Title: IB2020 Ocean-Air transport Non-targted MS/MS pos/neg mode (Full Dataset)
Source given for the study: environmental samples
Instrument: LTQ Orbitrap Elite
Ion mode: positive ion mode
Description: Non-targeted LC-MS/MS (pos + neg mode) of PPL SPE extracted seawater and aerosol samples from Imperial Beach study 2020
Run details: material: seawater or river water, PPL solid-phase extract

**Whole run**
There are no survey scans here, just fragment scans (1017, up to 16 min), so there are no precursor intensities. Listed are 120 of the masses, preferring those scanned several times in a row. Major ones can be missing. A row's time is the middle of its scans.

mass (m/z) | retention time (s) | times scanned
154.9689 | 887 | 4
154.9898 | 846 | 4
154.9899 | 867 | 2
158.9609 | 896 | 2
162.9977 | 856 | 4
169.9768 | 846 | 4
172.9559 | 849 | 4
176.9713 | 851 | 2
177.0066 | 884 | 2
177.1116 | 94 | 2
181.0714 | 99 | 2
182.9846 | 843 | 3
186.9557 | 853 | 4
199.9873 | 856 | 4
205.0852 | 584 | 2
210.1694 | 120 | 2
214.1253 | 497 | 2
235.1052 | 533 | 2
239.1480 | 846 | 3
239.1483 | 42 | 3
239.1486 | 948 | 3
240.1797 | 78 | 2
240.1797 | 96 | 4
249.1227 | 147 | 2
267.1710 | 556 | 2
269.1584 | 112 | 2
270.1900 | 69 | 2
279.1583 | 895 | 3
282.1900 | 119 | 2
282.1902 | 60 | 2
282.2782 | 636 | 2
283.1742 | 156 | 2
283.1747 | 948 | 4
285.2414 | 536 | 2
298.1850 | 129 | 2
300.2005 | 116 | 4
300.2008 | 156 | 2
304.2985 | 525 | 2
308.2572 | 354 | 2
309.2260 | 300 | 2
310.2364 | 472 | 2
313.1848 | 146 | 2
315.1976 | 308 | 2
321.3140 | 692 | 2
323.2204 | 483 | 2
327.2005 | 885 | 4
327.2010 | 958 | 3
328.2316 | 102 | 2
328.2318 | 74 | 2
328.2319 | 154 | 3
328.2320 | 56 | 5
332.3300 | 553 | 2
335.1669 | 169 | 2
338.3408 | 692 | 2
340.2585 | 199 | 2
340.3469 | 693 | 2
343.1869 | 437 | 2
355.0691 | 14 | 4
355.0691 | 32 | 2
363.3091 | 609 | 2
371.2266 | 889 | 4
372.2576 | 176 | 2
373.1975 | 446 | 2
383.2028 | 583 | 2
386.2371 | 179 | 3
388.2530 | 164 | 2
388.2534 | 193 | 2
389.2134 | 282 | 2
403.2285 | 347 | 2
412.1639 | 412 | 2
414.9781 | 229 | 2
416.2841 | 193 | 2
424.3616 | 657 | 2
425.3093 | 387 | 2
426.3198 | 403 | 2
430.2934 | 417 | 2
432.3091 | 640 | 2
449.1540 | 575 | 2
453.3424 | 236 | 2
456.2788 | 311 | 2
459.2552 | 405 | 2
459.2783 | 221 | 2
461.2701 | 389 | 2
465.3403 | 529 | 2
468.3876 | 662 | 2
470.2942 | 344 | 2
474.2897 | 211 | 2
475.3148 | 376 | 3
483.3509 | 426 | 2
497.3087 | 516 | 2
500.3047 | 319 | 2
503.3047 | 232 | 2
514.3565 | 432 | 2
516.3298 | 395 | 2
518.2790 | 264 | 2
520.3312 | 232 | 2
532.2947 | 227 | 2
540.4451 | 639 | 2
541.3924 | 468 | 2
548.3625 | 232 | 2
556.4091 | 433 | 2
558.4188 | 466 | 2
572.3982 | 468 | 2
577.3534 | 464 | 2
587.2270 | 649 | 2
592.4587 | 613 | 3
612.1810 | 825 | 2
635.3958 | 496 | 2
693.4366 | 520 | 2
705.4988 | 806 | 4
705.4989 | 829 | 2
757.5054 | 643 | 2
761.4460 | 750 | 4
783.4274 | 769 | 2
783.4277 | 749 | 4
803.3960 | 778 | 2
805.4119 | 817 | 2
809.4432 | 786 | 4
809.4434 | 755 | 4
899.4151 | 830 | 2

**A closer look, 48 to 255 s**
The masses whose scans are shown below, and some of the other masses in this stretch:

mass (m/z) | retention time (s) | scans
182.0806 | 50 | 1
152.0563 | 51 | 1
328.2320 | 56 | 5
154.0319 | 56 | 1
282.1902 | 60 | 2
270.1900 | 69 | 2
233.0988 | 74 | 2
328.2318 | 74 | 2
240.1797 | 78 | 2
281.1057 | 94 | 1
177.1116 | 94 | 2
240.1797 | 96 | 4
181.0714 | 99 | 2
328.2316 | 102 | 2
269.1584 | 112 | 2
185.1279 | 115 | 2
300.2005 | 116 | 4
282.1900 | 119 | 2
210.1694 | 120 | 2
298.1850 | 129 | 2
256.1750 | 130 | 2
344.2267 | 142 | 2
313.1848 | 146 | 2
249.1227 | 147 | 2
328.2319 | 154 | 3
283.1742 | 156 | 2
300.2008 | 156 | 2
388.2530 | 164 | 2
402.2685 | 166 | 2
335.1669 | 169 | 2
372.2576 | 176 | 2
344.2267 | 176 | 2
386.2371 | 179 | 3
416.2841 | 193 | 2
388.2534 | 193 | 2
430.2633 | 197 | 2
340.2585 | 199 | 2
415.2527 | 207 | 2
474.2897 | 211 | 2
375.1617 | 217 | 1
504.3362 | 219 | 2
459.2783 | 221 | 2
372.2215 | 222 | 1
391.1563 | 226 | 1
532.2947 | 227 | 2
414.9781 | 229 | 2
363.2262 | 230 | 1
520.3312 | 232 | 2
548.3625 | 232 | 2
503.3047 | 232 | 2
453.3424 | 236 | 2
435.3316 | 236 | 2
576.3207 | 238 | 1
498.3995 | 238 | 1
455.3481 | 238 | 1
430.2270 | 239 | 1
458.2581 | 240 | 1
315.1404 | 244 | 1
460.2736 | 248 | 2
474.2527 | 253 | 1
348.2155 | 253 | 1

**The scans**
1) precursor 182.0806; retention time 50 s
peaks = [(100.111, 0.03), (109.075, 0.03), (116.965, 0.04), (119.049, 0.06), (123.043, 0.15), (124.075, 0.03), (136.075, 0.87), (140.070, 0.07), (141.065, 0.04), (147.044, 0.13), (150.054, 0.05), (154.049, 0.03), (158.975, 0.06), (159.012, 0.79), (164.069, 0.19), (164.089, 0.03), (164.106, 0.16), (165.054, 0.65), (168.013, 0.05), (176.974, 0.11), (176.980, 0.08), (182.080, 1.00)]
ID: Likely Tyrosine, NC(Cc1ccc(O)cc1)C(=O)O (C9H11NO3, [M+H]+). Likely class: Carboxylic acids and derivatives.
Possible structures for C9H11NO3 [M+H]+ (probability):
  Tyrosine, NC(Cc1ccc(O)cc1)C(=O)O: 0.83
  none of these: 0.17
Peaks:
  m/z 182.080 C9H12NO3+ (precursor)
  m/z 165.054 C9H9O3+
  m/z 164.069 C9H10NO2+
  m/z 150.054 C8H8NO2+
  m/z 147.044 C9H7O2+
  m/z 140.070 C7H10NO2+
  m/z 136.075 C8H10NO+ tyrosine immonium
  m/z 123.043 C7H7O2+
  m/z 119.049 C8H7O+

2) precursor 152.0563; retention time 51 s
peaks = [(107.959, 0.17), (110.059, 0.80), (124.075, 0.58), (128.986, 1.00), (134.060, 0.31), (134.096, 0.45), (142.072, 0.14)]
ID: Fragments with one fitting formula: 110.059 C6H8NO+. No formula scored well. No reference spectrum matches.

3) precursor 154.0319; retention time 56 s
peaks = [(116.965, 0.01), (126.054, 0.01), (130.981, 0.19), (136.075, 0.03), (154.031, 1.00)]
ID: Reads as inorganic or metal-containing ion.

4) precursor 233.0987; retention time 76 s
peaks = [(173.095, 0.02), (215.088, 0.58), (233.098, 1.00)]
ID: Neutral losses: H2O to 215.088. Ranked ion formulas (unconfirmed): C14H17OS+, score 0.73. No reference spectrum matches.

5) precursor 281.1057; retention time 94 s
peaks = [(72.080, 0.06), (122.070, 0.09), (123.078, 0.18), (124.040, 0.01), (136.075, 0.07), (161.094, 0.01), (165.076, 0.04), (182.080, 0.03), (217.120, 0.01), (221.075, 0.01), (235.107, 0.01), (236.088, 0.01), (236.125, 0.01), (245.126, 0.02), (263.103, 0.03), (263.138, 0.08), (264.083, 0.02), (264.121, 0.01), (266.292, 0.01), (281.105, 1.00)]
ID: Tentative composition C12H17N4O2S+.
Possible structures (probability):
  Cc1ncc(Cn2c(C)c(CCO)sc2=O)c(N)n1 as [M+H]+: 0.37
  Cc1ncc(C[n+]2csc(C(O)CO)c2C)c(N)n1 as [M]+: 0.09
  none of these: 0.54
Peaks:
  m/z 281.105 C12H17N4O2S+ (precursor)
  m/z 165.076 C7H9N4O+
  m/z 136.075 C8H10NO+
  m/z 123.078 C6H9N3+•
  m/z 122.070 C6H8N3+
  m/z 72.080 C4H10N+

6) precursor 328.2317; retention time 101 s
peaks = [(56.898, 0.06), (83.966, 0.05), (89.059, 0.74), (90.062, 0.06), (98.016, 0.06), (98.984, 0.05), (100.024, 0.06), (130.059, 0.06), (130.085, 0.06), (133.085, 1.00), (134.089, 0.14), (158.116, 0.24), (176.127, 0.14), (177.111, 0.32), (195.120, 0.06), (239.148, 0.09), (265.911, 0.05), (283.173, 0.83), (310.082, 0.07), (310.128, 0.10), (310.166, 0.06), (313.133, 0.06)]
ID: Tentative composition C14H34NO7+. Likely class: Organooxygen compounds.
Peaks:
  m/z 283.173 C12H27O7+
  m/z 239.148 C10H23O6+
  m/z 177.111 C8H17O4+
  m/z 176.127 C8H18NO3+
  m/z 158.116 C8H16NO2+
  m/z 133.085 C6H13O3+
  m/z 89.059 C4H9O2+

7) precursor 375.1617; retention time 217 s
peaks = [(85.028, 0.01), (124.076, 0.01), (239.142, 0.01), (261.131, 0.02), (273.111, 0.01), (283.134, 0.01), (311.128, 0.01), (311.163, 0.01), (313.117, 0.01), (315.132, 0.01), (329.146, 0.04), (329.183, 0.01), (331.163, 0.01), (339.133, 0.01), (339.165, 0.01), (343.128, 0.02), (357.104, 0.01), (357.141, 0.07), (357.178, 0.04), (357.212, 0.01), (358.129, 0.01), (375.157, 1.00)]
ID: Fragments with one fitting formula: 85.028 C4H5O2+. No formula scored well. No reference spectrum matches.

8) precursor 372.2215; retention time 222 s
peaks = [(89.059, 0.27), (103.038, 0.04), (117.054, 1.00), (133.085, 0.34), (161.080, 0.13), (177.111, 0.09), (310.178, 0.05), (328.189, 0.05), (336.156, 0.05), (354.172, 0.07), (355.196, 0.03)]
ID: Ranked ion formulas (unconfirmed): C15H34NO9+, score 0.81. Assuming C15H34NO9+: assigned ions: 177.111 C8H17O4+, 161.080 C7H13O4+, 133.085 C6H13O3+, 117.054 C5H9O3+, 89.059 C4H9O2+. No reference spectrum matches.

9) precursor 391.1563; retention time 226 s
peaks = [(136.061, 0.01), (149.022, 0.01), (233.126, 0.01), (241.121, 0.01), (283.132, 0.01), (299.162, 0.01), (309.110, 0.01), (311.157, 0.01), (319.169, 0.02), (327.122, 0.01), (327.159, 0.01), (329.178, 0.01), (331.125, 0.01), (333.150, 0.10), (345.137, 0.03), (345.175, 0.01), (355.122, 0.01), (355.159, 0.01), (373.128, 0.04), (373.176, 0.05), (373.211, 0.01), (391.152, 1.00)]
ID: Ion formula C15H28NaO10+; adduct and structure open. A better scan would help confirm this.

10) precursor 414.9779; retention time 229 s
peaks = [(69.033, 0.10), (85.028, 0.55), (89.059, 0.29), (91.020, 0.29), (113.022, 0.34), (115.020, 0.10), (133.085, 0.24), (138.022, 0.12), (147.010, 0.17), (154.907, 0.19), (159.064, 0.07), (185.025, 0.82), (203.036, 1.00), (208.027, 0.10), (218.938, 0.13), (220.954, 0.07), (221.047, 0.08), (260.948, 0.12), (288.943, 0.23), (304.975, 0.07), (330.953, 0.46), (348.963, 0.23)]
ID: Fragments with one fitting formula: 159.064 C7H11O4+, 133.085 C6H13O3+, 113.022 C5H5O3+, 89.059 C4H9O2+, 85.028 C4H5O2+, 69.033 C4H5O+. Possible markers: 133.085 (polyethylene glycol unit), 89.059 (polyethylene glycol unit). No formula scored well. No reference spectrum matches.

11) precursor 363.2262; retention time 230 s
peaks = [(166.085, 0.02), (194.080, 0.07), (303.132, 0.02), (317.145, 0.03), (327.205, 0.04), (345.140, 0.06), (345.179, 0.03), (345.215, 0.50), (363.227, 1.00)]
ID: Ion formula C20H31N2O4+; adduct and structure open. A better scan would help confirm this.
Peaks:
  m/z 363.227 C20H31N2O4+ (precursor)
  m/z 345.215 C20H29N2O3+
  m/z 327.205 C20H27N2O2+
  m/z 194.080 C10H12NO3+
  m/z 166.085 C9H12NO2+

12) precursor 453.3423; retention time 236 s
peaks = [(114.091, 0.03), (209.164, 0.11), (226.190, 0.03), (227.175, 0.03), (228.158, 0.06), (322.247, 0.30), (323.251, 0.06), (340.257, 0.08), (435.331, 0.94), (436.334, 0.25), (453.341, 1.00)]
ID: [M+H]+ of C24H44N4O4; best candidate, uncertain: O=C1CCCCCNC(=O)CCCCCNC(=O)CCCCCNC(=O)CCCCCN1. Likely class: Lactams.
Possible structures for C24H44N4O4 [M+H]+ (probability):
  O=C1CCCCCNC(=O)CCCCCNC(=O)CCCCCNC(=O)CCCCCN1: 0.65
  none of these: 0.35
Peaks:
  m/z 453.341 C24H45N4O4+ (precursor)
  m/z 435.331 C24H43N4O3+
  m/z 340.257 C18H34N3O3+
  m/z 322.247 C18H32N3O2+
  m/z 228.158 C12H22NO3+
  m/z 209.164 C12H21N2O+

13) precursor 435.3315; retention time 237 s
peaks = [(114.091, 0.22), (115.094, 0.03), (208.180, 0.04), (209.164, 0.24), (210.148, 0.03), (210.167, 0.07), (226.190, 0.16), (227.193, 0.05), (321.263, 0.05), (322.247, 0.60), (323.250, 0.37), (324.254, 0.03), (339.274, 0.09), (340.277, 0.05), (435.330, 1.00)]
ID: Comes out with scan 12, and the two masses fit one molecule, C24H44N4O4, as [M+H]+ there and [M+H-H2O]+ here. That would make the ion C24H43N4O3+.
Peaks:
  m/z 435.330 C24H43N4O3+ (precursor)
  m/z 339.274 C18H35N4O2+
  m/z 322.247 C18H32N3O2+
  m/z 321.263 C18H33N4O+
  m/z 226.190 C12H24N3O+
  m/z 210.148 C12H20NO2+
  m/z 209.164 C12H21N2O+
  m/z 208.180 C12H22N3+
  m/z 114.091 C6H12NO+

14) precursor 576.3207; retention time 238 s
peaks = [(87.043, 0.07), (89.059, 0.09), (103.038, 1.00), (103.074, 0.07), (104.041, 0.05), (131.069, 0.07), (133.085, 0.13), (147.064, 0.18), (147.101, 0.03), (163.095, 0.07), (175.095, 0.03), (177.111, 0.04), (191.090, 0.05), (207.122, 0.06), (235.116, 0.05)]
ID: [M+NH4]+ of C24H46O14; a weak lead is COC(=O)CCOCCOCCOCCOCCOCCOCCOCCOCCOCCOCC(=O)O or something close to it. Likely class: Carboxylic acids and derivatives.
Possible structures for C24H46O14 [M+NH4]+ (probability):
  COC(=O)CCOCCOCCOCCOCCOCCOCCOCCOCCOCCOCC(=O)O: 0.27
  O=CCOCCOCCOCCOCCOCCOCCOCCOCCOCCOCCOCC(=O)O: 0.14
  CC(=O)OCCOCCOCCOCCOCCOCCOCCOCCOCCOCCOCC(=O)O: 0.14
  COC(=O)COCCOCCOCCOCCOCCOCCOCCOCCOCCOCC(=O)OC: 0.04
  none of these: 0.41
Peaks:
  m/z 235.116 C10H19O6+
  m/z 207.122 C9H19O5+
  m/z 191.090 C8H15O5+
  m/z 163.095 C7H15O4+
  m/z 147.064 C6H11O4+
  m/z 133.085 C6H13O3+
  m/z 131.069 C6H11O3+
  m/z 103.074 C5H11O2+
  m/z 103.038 C4H7O3+
  m/z 89.059 C4H9O2+
  m/z 87.043 C4H7O2+

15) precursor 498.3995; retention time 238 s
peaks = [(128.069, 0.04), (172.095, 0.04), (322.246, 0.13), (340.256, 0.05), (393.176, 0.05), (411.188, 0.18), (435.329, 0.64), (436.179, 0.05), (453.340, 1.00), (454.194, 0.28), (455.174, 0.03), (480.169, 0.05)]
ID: Neutral losses: C2H7N to 453.340. No formula scored well. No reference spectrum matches.

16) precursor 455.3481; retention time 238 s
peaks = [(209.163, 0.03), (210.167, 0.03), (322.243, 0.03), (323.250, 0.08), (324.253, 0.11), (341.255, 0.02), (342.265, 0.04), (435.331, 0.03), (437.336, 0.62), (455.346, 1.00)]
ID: Neutral losses: H2O to 437.336. No formula scored well. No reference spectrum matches.

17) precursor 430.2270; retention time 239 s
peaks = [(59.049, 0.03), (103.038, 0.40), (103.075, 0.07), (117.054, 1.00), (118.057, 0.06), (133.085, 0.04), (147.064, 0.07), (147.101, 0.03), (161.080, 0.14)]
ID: Likely COC(=O)COCCOCCOCCOCCOCCOCCOCC(=O)O (C17H32O11, [M+NH4]+). Likely class: Carboxylic acids and derivatives.
Possible structures for C17H32O11 [M+NH4]+ (probability):
  COC(=O)COCCOCCOCCOCCOCCOCCOCC(=O)O: 0.74
  none of these: 0.26
Peaks:
  m/z 161.080 C7H13O4+ (*CCOCCOCC(=O)OC)
  m/z 147.064 C6H11O4+
  m/z 117.054 C5H9O3+ (*CCOCC(=O)OC)
  m/z 103.075 C5H11O2+
  m/z 103.038 C4H7O3+

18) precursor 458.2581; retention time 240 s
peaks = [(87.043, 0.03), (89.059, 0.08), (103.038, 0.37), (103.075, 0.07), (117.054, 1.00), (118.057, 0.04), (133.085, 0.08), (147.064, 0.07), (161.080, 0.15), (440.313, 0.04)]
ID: [M+NH4]+ of C19H36O11; a weak lead is COC(=O)CCOCCOCCOCCOCCOCCOCCOCC(=O)OC or something close to it. Likely class: Carboxylic acids and derivatives.
Possible structures (probability):
  COC(=O)CCOCCOCCOCCOCCOCCOCCOCC(=O)OC as [M+NH4]+: 0.34
  NOCCOCCOCCOCCOCCOCCOCCOCCOCCC(=O)O as [M+H]+: 0.16
  COC(=O)CCOCCOCCOCCOCCOCCOCCOCCC(=O)O as [M+NH4]+: 0.03
  none of these: 0.47
Peaks:
  m/z 161.080 C7H13O4+
  m/z 147.064 C6H11O4+
  m/z 133.085 C6H13O3+
  m/z 117.054 C5H9O3+
  m/z 103.075 C5H11O2+
  m/z 103.038 C4H7O3+
  m/z 89.059 C4H9O2+

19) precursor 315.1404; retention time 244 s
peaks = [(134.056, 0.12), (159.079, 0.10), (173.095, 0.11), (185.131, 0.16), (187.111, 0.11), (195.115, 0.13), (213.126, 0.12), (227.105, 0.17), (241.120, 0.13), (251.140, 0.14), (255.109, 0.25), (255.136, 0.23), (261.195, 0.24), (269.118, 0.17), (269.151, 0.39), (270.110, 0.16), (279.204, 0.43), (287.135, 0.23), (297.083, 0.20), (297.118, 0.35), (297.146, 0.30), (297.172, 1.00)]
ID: Probably not a sample metabolite as such: calcium adduct ion, CaC13H27N2O2S+.

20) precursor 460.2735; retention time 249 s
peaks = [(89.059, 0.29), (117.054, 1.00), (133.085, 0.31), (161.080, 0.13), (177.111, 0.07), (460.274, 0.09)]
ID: Likely COC(=O)COCCOCCOCCOCCOCCOCCOCCOCCO (C19H38O11, [M+NH4]+).
Possible structures for C19H38O11 [M+NH4]+ (probability):
  COC(=O)COCCOCCOCCOCCOCCOCCOCCOCCO: 0.74
  O=C(O)CCOCCOCCOCCOCCOCCOCCOCCOCCO: 0.05
  none of these: 0.21
Peaks:
  m/z 460.274 C19H42NO11+ (precursor)
  m/z 177.111 C8H17O4+ (*CCOCCOCCOCCO)
  m/z 161.080 C7H13O4+
  m/z 133.085 C6H13O3+ (*CCOCCOCCO)
  m/z 117.054 C5H9O3+
  m/z 89.059 C4H9O2+ (*CCOCCO)

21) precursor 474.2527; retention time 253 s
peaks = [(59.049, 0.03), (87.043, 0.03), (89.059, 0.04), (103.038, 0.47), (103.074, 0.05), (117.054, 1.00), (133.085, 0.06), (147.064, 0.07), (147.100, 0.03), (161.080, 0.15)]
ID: Likely COC(=O)COCCOCCOCCOCCOCCOCCOCCOCC(=O)O (C19H36O12, [M+NH4]+). Likely class: Carboxylic acids and derivatives.
Possible structures for C19H36O12 [M+NH4]+ (probability):
  COC(=O)COCCOCCOCCOCCOCCOCCOCCOCC(=O)O: 0.72
  none of these: 0.28
Peaks:
  m/z 161.080 C7H13O4+ (*CCOCCOCC(=O)OC)
  m/z 147.064 C6H11O4+
  m/z 133.085 C6H13O3+
  m/z 117.054 C5H9O3+ (*CCOCC(=O)OC)
  m/z 103.074 C5H11O2+
  m/z 103.038 C4H7O3+
  m/z 89.059 C4H9O2+

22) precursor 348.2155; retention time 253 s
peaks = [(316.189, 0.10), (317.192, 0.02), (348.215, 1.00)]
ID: C20H30NO4+; most likely C20H29NO4 as [M+H]+. No structure assigned.
Peaks:
  m/z 348.215 C20H30NO4+ (precursor)
  m/z 316.189 C19H26NO3+

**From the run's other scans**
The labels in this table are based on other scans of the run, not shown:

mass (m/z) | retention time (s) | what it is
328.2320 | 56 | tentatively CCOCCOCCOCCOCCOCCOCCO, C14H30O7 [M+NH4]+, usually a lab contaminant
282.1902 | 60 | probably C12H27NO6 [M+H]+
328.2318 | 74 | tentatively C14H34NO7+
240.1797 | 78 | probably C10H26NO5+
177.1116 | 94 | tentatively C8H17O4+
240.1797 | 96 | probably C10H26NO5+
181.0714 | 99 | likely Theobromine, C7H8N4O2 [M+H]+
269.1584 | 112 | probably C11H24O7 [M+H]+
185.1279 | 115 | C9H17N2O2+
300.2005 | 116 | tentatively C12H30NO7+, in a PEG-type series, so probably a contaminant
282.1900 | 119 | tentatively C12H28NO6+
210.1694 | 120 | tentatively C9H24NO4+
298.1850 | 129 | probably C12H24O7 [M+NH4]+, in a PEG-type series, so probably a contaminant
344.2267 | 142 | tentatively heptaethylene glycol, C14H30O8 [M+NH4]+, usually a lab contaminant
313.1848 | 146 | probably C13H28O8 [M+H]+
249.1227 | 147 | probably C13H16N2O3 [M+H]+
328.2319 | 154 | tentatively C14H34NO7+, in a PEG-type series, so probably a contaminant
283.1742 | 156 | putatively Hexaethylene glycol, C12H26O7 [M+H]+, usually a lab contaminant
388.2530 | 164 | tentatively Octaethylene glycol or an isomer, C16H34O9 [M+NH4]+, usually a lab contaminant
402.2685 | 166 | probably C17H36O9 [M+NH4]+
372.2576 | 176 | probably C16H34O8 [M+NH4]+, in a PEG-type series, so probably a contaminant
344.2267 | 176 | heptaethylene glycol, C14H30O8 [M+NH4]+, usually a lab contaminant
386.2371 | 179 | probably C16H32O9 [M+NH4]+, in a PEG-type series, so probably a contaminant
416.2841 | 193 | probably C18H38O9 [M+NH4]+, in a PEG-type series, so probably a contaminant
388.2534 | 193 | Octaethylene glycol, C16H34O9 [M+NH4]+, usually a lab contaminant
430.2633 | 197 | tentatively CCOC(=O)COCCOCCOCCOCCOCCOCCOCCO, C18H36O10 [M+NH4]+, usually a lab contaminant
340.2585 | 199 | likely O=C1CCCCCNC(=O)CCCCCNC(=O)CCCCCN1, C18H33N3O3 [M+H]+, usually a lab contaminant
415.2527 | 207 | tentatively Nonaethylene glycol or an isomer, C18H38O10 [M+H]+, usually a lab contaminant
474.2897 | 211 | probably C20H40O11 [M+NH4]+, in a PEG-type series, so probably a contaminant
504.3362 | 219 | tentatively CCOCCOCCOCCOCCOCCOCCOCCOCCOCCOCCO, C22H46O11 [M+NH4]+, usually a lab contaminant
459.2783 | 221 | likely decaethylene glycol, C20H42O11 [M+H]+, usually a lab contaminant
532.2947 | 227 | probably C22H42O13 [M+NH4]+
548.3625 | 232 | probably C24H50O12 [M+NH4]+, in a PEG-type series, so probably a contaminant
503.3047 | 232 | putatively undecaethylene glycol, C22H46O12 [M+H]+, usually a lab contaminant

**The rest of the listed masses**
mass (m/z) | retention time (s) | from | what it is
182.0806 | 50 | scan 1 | likely Tyrosine, C9H11NO3 [M+H]+
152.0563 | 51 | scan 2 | unknown
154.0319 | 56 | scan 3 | probably an inorganic or metal-containing ion
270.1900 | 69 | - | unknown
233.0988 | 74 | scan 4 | unknown
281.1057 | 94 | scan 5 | tentatively C12H17N4O2S+
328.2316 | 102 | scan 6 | tentatively C14H34NO7+
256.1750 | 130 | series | likely a PEG-type polymer or detergent, one of a series 44.026 Da apart in neutral mass
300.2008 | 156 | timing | probably [M+NH4]+ of the molecule that gives 283.1742 (putatively Hexaethylene glycol), usually a lab contaminant
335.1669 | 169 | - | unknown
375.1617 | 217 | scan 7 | unknown
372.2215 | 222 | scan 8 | unknown
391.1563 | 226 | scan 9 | probably C15H28NaO10+
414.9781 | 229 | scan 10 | unknown
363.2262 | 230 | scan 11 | probably C20H31N2O4+
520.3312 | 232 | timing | probably [M+NH4]+ of the molecule that gives 503.3047 (putatively undecaethylene glycol), usually a lab contaminant
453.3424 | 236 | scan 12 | tentatively O=C1CCCCCNC(=O)CCCCCNC(=O)CCCCCNC(=O)CCCCCN1, C24H44N4O4 [M+H]+, usually a lab contaminant
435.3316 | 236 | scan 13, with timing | probably [M+H-H2O]+ of the molecule that gives 453.3424 (tentatively O=C1CCCCCNC(=O)CCCCCNC(=O)CCCCCNC(=O)CCCCCN1), usually a lab contaminant
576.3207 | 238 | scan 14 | tentatively COC(=O)CCOCCOCCOCCOCCOCCOCCOCCOCCOCCOCC(=O)O or an isomer, C24H46O14 [M+NH4]+, usually a lab contaminant
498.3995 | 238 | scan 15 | unknown
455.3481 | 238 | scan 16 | unknown
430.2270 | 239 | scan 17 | likely COC(=O)COCCOCCOCCOCCOCCOCCOCC(=O)O, C17H32O11 [M+NH4]+, usually a lab contaminant
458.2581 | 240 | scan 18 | tentatively COC(=O)CCOCCOCCOCCOCCOCCOCCOCC(=O)OC or an isomer, C19H36O11 [M+NH4]+, usually a lab contaminant
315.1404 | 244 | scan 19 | probably a calcium adduct ion
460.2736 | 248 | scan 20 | likely COC(=O)COCCOCCOCCOCCOCCOCCOCCOCCO, C19H38O11 [M+NH4]+, usually a lab contaminant
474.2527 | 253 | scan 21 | likely COC(=O)COCCOCCOCCOCCOCCOCCOCCOCC(=O)O, C19H36O12 [M+NH4]+, usually a lab contaminant
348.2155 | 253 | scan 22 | probably C20H29NO4 [M+H]+

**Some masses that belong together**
- At 156 s, 2 masses probably come from one molecule, putatively Hexaethylene glycol (C12H26O7), usually a lab contaminant: 283.1742 [M+H]+ and 300.2008 [M+NH4]+.
- At 232 s, 2 masses probably come from one molecule, putatively undecaethylene glycol (C22H46O12), usually a lab contaminant: 503.3047 [M+H]+ and 520.3312 [M+NH4]+.
- At 236 s, 2 masses probably come from one molecule, tentatively O=C1CCCCCNC(=O)CCCCCNC(=O)CCCCCNC(=O)CCCCCN1 (C24H44N4O4), usually a lab contaminant: 453.3424 [M+H]+ and 435.3316 [M+H-H2O]+.